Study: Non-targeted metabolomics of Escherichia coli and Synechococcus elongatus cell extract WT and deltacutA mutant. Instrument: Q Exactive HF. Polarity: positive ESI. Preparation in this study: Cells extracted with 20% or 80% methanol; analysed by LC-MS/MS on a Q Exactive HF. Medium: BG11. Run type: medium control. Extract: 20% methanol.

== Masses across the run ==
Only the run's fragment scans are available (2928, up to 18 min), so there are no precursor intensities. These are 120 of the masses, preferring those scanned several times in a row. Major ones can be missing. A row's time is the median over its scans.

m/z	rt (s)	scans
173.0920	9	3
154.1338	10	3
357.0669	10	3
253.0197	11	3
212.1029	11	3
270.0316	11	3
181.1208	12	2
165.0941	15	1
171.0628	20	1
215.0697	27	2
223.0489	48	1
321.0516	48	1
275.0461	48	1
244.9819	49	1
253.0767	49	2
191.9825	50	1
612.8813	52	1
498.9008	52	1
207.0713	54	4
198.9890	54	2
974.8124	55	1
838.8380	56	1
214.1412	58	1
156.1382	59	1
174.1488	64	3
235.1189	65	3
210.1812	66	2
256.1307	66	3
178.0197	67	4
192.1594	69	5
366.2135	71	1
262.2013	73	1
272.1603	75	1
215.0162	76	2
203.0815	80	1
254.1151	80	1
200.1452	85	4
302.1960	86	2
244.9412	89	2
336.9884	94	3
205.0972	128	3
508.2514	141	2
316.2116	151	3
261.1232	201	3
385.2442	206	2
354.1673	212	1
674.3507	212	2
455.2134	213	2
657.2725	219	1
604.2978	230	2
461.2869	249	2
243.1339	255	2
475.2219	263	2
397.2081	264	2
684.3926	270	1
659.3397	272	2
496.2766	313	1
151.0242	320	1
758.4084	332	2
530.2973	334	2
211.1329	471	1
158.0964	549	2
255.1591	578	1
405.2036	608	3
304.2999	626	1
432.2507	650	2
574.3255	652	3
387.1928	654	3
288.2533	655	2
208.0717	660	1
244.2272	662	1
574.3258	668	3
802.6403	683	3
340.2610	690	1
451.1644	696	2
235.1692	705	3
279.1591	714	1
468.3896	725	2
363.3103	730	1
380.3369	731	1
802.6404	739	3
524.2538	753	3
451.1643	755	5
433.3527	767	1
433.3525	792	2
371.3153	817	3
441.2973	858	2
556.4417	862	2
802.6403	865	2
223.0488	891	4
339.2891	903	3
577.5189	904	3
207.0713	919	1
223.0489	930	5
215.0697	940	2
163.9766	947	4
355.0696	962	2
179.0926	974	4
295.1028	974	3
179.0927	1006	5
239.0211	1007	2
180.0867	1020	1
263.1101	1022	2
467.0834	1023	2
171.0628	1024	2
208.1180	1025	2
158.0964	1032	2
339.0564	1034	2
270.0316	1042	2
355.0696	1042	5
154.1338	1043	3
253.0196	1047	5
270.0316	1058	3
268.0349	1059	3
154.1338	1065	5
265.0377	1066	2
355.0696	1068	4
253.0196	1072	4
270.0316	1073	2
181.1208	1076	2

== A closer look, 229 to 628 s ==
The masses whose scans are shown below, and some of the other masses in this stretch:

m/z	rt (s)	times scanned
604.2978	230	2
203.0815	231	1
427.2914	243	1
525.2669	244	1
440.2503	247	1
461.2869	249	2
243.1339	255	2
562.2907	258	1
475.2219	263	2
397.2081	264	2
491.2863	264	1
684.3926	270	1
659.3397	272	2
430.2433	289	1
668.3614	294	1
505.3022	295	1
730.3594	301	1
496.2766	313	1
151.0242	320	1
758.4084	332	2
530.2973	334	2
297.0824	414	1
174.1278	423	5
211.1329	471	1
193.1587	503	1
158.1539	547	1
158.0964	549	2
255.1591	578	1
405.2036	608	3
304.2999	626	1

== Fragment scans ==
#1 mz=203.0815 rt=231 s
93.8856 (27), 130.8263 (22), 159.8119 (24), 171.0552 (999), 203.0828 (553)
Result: Ion C11H11N2O2+, likely [M+H]+ of C11H10N2O2; structure open.
Peak formulas, by exact mass: 203.0828 = C11H11N2O2+ precursor; 171.0552 = C10H7N2O+ (CH4O lost)

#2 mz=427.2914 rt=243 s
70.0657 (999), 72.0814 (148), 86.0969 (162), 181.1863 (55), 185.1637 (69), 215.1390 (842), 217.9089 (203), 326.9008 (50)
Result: Ion C21H39N4O5+, likely [M+H]+ of C21H38N4O5; structure open. Class: Polypeptides.
Peak formulas, by exact mass: 215.1390 = C10H19N2O3+; 86.0969 = C5H12N+; 72.0814 = C4H10N+; 70.0657 = C4H8N+
Possible structures for C21H38N4O5 [M+H]+ (probability): CC(C)CC(NC(=O)C(N)C(C)C)C(=O)N1CCCC1C(=O)NC(C(=O)O)C(C)C (0.15); CCC(C)C(NC(=O)C(N)C(C)C)C(=O)N1CCCC1C(=O)NC(C(=O)O)C(C)C (in silico) (0.07); not listed (0.78)

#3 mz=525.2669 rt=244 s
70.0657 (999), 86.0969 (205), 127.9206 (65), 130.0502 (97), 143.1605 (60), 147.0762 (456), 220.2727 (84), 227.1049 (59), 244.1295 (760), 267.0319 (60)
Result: The ion is C23H37N6O8+. Class: Polypeptides.
Peak formulas, by exact mass: 244.1295 = C10H18N3O4+; 227.1049 = C11H11N6+; 147.0762 = C5H11N2O3+; 130.0502 = C5H8NO3+; 86.0969 = C5H12N+; 70.0657 = C4H8N+

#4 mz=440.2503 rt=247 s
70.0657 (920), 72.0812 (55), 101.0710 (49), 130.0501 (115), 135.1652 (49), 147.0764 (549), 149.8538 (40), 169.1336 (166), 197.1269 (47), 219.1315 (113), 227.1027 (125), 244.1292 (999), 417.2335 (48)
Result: Ion C20H34N5O6+, likely [M+H]+ of C20H33N5O6; structure open. Class: Polypeptides.
Peak formulas, by exact mass: 244.1292 = C10H18N3O4+; 227.1027 = C10H15N2O4+; 169.1336 = C9H17N2O+; 147.0764 = C5H11N2O3+; 130.0501 = C5H8NO3+; 101.0710 = C4H9N2O+; 72.0812 = C4H10N+; 70.0657 = C4H8N+
Possible structures for C20H33N5O6 [M+H]+ (probability): CC(C)C(NC(=O)C1CCCN1)C(=O)N1CCCC1C(=O)NC(CCC(N)=O)C(=O)O (in silico) (0.22); not listed (0.78)

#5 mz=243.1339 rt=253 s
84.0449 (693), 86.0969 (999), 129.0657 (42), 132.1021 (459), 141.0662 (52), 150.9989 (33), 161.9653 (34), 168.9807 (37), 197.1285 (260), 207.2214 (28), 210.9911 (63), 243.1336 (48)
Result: The ion is C11H19N2O4+. Class: Carboxylic acids and derivatives.
Peak formulas, by exact mass: 243.1336 = C11H19N2O4+ precursor; 197.1285 = C10H17N2O2+ (CH2O2 lost); 141.0662 = C6H9N2O2+; 132.1021 = C6H14NO2+; 129.0657 = C5H9N2O2+; 86.0969 = C5H12N+; 84.0449 = C4H6NO+

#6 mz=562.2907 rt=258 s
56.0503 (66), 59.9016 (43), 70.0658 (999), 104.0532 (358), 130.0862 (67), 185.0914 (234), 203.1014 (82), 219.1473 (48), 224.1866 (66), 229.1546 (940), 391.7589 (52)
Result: Ion C24H44N5O8S+, likely [M+H]+ of C24H43N5O8S; structure open.
Peak formulas, by exact mass: 229.1546 = C11H21N2O3+; 224.1866 = C11H22N5+; 130.0862 = C6H12NO2+; 104.0532 = C4H10NS+; 70.0658 = C4H8N+; 56.0503 = C3H6N+
Possible structures for C24H43N5O8S [M+H]+ (probability): CSCCC(NC(=O)C(NC(=O)C(N)C(C)O)C(C)O)C(=O)N1CCCC1C(=O)NC(CC(C)C)C(=O)O (in silico) (0.07); CCC(C)C(NC(=O)C1CCCN1C(=O)C(CCSC)NC(=O)C(NC(=O)C(N)C(C)O)C(C)O)C(=O)O (in silico) (0.05); not listed (0.88)

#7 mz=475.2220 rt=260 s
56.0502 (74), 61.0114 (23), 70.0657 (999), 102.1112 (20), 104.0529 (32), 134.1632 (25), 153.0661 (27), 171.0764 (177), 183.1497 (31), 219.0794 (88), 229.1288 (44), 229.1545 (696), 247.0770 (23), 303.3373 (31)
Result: Ion C20H35N4O7S+, likely [M+H]+ of C20H34N4O7S; structure open.
Peak formulas, by exact mass: 229.1545 = C11H21N2O3+; 171.0764 = C7H11N2O3+; 70.0657 = C4H8N+; 56.0502 = C3H6N+
Possible structures for C20H34N4O7S [M+H]+ (probability): CCC(C)C(NC(=O)C1CCCN1C(=O)C(CCSC)NC(=O)C(N)CC(=O)O)C(=O)O (in silico) (0.08); CSCCC(NC(=O)C(N)CC(=O)O)C(=O)N1CCCC1C(=O)NC(CC(C)C)C(=O)O (in silico) (0.04); not listed (0.88)

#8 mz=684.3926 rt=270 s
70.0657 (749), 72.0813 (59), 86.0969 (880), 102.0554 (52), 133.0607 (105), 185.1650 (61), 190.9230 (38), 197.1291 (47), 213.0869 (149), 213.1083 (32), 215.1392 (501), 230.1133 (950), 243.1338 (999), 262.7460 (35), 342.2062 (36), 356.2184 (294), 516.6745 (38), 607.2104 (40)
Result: Ion C31H54N7O10+, likely [M+H]+ of C31H53N7O10; structure open. Class: Carboxylic acids and derivatives.
Peak formulas, by exact mass: 356.2184 = C17H30N3O5+; 243.1338 = C11H19N2O4+; 230.1133 = C9H16N3O4+; 215.1392 = C10H19N2O3+; 213.0869 = C9H13N2O4+; 197.1291 = C10H17N2O2+; 185.1650 = C10H21N2O+; 133.0607 = C4H9N2O3+; 102.0554 = C4H8NO2+; 86.0969 = C5H12N+; 72.0813 = C4H10N+; 70.0657 = C4H8N+

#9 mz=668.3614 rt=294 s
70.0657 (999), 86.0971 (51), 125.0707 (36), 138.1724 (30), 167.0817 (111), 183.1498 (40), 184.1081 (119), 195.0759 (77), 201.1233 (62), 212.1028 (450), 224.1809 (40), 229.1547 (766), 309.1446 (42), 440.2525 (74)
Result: Ion C30H50N7O10+, likely [M+H]+ of C30H49N7O10; structure open.
Peak formulas, by exact mass: 309.1446 = C15H21N2O5+; 229.1547 = C11H21N2O3+; 212.1028 = C9H14N3O3+; 201.1233 = C9H17N2O3+; 195.0759 = C9H11N2O3+; 184.1081 = C8H14N3O2+; 183.1498 = C10H19N2O+; 167.0817 = C8H11N2O2+; 86.0971 = C5H12N+; 70.0657 = C4H8N+

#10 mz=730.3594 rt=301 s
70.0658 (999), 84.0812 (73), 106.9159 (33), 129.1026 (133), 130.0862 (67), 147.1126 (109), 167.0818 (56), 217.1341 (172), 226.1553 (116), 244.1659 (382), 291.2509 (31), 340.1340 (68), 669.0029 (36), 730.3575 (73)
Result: Ion C35H52N7O8S+, likely [M+H]+ of C35H51N7O8S; structure open. Class: Carboxylic acids and derivatives.
Peak formulas, by exact mass: 730.3575 = C35H52N7O8S+ precursor; 244.1659 = C11H22N3O3+; 226.1553 = C11H20N3O2+; 217.1341 = C13H17N2O+; 167.0818 = C8H11N2O2+; 147.1126 = C6H15N2O2+; 130.0862 = C6H12NO2+; 129.1026 = C6H13N2O+; 84.0812 = C5H10N+; 70.0658 = C4H8N+

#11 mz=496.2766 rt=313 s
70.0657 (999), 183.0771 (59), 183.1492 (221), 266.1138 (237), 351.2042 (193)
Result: Ion C23H38N5O7+, likely [M+H]+ of C23H37N5O7; structure open. Class: Polypeptides.
Peak formulas, by exact mass: 351.2042 = C17H27N4O4+; 266.1138 = C12H16N3O4+; 183.1492 = C10H19N2O+; 183.0771 = C8H11N2O3+; 70.0657 = C4H8N+
Possible structures for C23H37N5O7 [M+H]+ (probability): CCC(C)C(NC(=O)C1CCCN1C(=O)CNC(=O)C1CCC(=O)N1)C(=O)NC(C(=O)O)C(C)C (in silico) (0.08); CC(C)CC(NC(=O)C1CCCN1C(=O)CNC(=O)C1CCC(=O)N1)C(=O)NC(C(=O)O)C(C)C (in silico) (0.06); not listed (0.86)

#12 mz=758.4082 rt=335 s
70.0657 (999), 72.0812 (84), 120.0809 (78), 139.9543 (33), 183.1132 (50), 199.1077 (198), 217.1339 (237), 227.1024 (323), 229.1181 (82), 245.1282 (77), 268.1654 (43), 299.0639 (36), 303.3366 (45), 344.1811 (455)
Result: The ion is C37H56N7O10+. Class: Carboxylic acids and derivatives.
Peak formulas, by exact mass: 344.1811 = C13H24N6O5+•; 268.1654 = C13H22N3O3+; 245.1282 = C14H17N2O2+; 229.1181 = C10H17N2O4+; 227.1024 = C10H15N2O4+; 217.1339 = C13H17N2O+; 199.1077 = C9H15N2O3+; 183.1132 = C9H15N2O2+; 120.0809 = C8H10N+; 72.0812 = C4H10N+; 70.0657 = C4H8N+

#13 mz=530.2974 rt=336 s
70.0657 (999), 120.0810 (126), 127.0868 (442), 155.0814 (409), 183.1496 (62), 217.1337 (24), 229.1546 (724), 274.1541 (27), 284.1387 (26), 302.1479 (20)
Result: The ion is C27H40N5O6+. Class: Polypeptides.
Peak formulas, by exact mass: 229.1546 = C11H21N2O3+; 183.1496 = C10H19N2O+; 155.0814 = C7H11N2O2+; 127.0868 = C6H11N2O+; 120.0810 = C8H10N+; 70.0657 = C4H8N+

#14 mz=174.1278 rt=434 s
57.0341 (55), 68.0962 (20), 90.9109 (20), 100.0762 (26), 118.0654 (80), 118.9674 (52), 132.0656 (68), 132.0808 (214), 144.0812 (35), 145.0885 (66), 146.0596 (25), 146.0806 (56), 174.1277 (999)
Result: Ion C12H16N+, likely [M+H]+ of C12H15N; structure open.
Peak formulas, by exact mass: 174.1277 = C12H16N+ precursor; 145.0885 = C10H11N+•; 144.0812 = C10H10N+ (C2H6 lost); 132.0808 = C9H10N+ (C3H6 lost); 118.0654 = C8H8N+ (C4H8 lost)
Possible structures for C12H15N [M+H]+ (probability): 2,2,4-Trimethyl-1,2-dihydroquinoline, CC1=CC(C)(C)Nc2ccccc21 (0.34); not listed (0.66)

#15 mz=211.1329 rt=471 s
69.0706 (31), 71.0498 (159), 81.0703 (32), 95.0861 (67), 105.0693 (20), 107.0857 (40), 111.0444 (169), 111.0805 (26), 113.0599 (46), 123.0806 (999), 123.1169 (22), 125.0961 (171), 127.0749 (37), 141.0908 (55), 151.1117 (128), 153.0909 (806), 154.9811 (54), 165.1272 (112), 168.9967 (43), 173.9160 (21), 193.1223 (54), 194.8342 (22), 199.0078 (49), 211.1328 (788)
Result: The ion is C12H19O3+.
Peak formulas, by exact mass: 211.1328 = C12H19O3+ precursor; 193.1223 = C12H17O2+ (H2O lost); 165.1272 = C11H17O+ (CH2O2 lost); 153.0909 = C9H13O2+ (C3H6O lost); 151.1117 = C10H15O+ (C2H4O2 lost); 141.0908 = C8H13O2+ (C4H6O lost); 125.0961 = C8H13O+ (C4H6O2 lost); 123.0806 = C8H11O+ (C4H8O2 lost); 113.0599 = C6H9O2+ (C6H10O lost); 111.0444 = C6H7O2+; 95.0861 = C7H11+; 71.0498 = C4H7O+

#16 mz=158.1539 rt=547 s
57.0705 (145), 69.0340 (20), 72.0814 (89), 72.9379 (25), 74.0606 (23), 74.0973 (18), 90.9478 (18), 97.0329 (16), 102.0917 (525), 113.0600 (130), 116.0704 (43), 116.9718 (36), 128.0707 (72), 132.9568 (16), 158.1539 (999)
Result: Ion C9H20NO+, likely [M+H]+ of C9H19NO; structure open.
Peak formulas, by exact mass: 158.1539 = C9H20NO+ precursor; 102.0917 = C5H12NO+ (C4H8 lost); 74.0606 = C3H8NO+ (C6H12 lost); 72.0814 = C4H10N+ (C5H10O lost); 57.0705 = C4H9+

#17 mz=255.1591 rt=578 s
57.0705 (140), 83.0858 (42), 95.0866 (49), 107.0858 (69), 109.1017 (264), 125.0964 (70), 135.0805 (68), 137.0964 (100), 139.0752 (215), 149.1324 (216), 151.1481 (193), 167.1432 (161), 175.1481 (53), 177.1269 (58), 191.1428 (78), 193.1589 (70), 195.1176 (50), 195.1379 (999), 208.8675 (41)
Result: Ion C14H23O4+, likely [M+H]+ of C14H22O4; structure open.
Peak formulas, by exact mass: 195.1379 = C12H19O2+ (C2H4O2 lost); 193.1589 = C13H21O+ (CH2O3 lost); 191.1428 = C13H19O+ (CH2O2 + H2O lost); 177.1269 = C12H17O+ (C2H6O3 lost); 175.1481 = C13H19+ (CH4O4 lost); 167.1432 = C11H19O+ (C3H4O3 lost); 151.1481 = C11H19+; 149.1324 = C11H17+; 139.0752 = C8H11O2+; 137.0964 = C9H13O+; 135.0805 = C9H11O+; 125.0964 = C8H13O+; 109.1017 = C8H13+; 107.0858 = C8H11+; 95.0866 = C7H11+; 83.0858 = C6H11+; 57.0705 = C4H9+

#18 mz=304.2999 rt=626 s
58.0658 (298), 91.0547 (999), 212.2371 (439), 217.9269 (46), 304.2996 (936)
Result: [M]+ of C21H38N: Benzododecinium, CCCCCCCCCCCC[N+](C)(C)Cc1ccccc1, or an isomer much like it. Class: Benzene and substituted derivatives.
Peak formulas, by exact mass: 304.2996 = C21H38N+ precursor; 212.2371 = C14H30N+ (C7H8 lost); 91.0547 = C7H7+; 58.0658 = C3H8N+

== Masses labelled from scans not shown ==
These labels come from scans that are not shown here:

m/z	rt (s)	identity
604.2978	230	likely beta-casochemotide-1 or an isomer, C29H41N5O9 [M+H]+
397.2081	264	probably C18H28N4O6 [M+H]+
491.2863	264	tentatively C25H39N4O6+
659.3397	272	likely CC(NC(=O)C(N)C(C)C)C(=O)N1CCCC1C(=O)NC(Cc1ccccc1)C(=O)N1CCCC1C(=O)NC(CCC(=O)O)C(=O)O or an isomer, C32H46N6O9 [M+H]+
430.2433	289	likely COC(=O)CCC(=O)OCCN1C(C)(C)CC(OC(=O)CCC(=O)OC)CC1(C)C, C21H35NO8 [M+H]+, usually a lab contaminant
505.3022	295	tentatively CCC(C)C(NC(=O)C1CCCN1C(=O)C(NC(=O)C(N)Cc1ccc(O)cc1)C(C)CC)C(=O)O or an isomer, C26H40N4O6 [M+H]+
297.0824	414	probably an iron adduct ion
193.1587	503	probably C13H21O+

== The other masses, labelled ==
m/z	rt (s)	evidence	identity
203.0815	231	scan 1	probably C11H10N2O2 [M+H]+
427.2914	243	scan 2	probably C21H38N4O5 [M+H]+
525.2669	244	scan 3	C23H37N6O8+
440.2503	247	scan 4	probably C20H33N5O6 [M+H]+
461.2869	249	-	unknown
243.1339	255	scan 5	C11H19N2O4+
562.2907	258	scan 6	probably C24H43N5O8S [M+H]+
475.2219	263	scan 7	probably C20H34N4O7S [M+H]+
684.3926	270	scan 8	probably C31H53N7O10 [M+H]+
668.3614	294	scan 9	probably C30H49N7O10 [M+H]+
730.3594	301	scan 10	probably C35H51N7O8S [M+H]+
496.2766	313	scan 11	probably C23H37N5O7 [M+H]+
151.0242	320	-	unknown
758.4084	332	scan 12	C37H56N7O10+
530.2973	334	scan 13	C27H40N5O6+
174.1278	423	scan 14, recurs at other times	probably C12H15N [M+H]+ (perhaps background, or a peak's tail)
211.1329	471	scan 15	C12H19O3+
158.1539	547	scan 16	probably C9H19NO [M+H]+
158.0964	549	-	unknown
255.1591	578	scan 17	probably C14H22O4 [M+H]+
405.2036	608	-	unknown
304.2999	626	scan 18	Benzododecinium or an isomer, C21H38N [M]+, usually a lab contaminant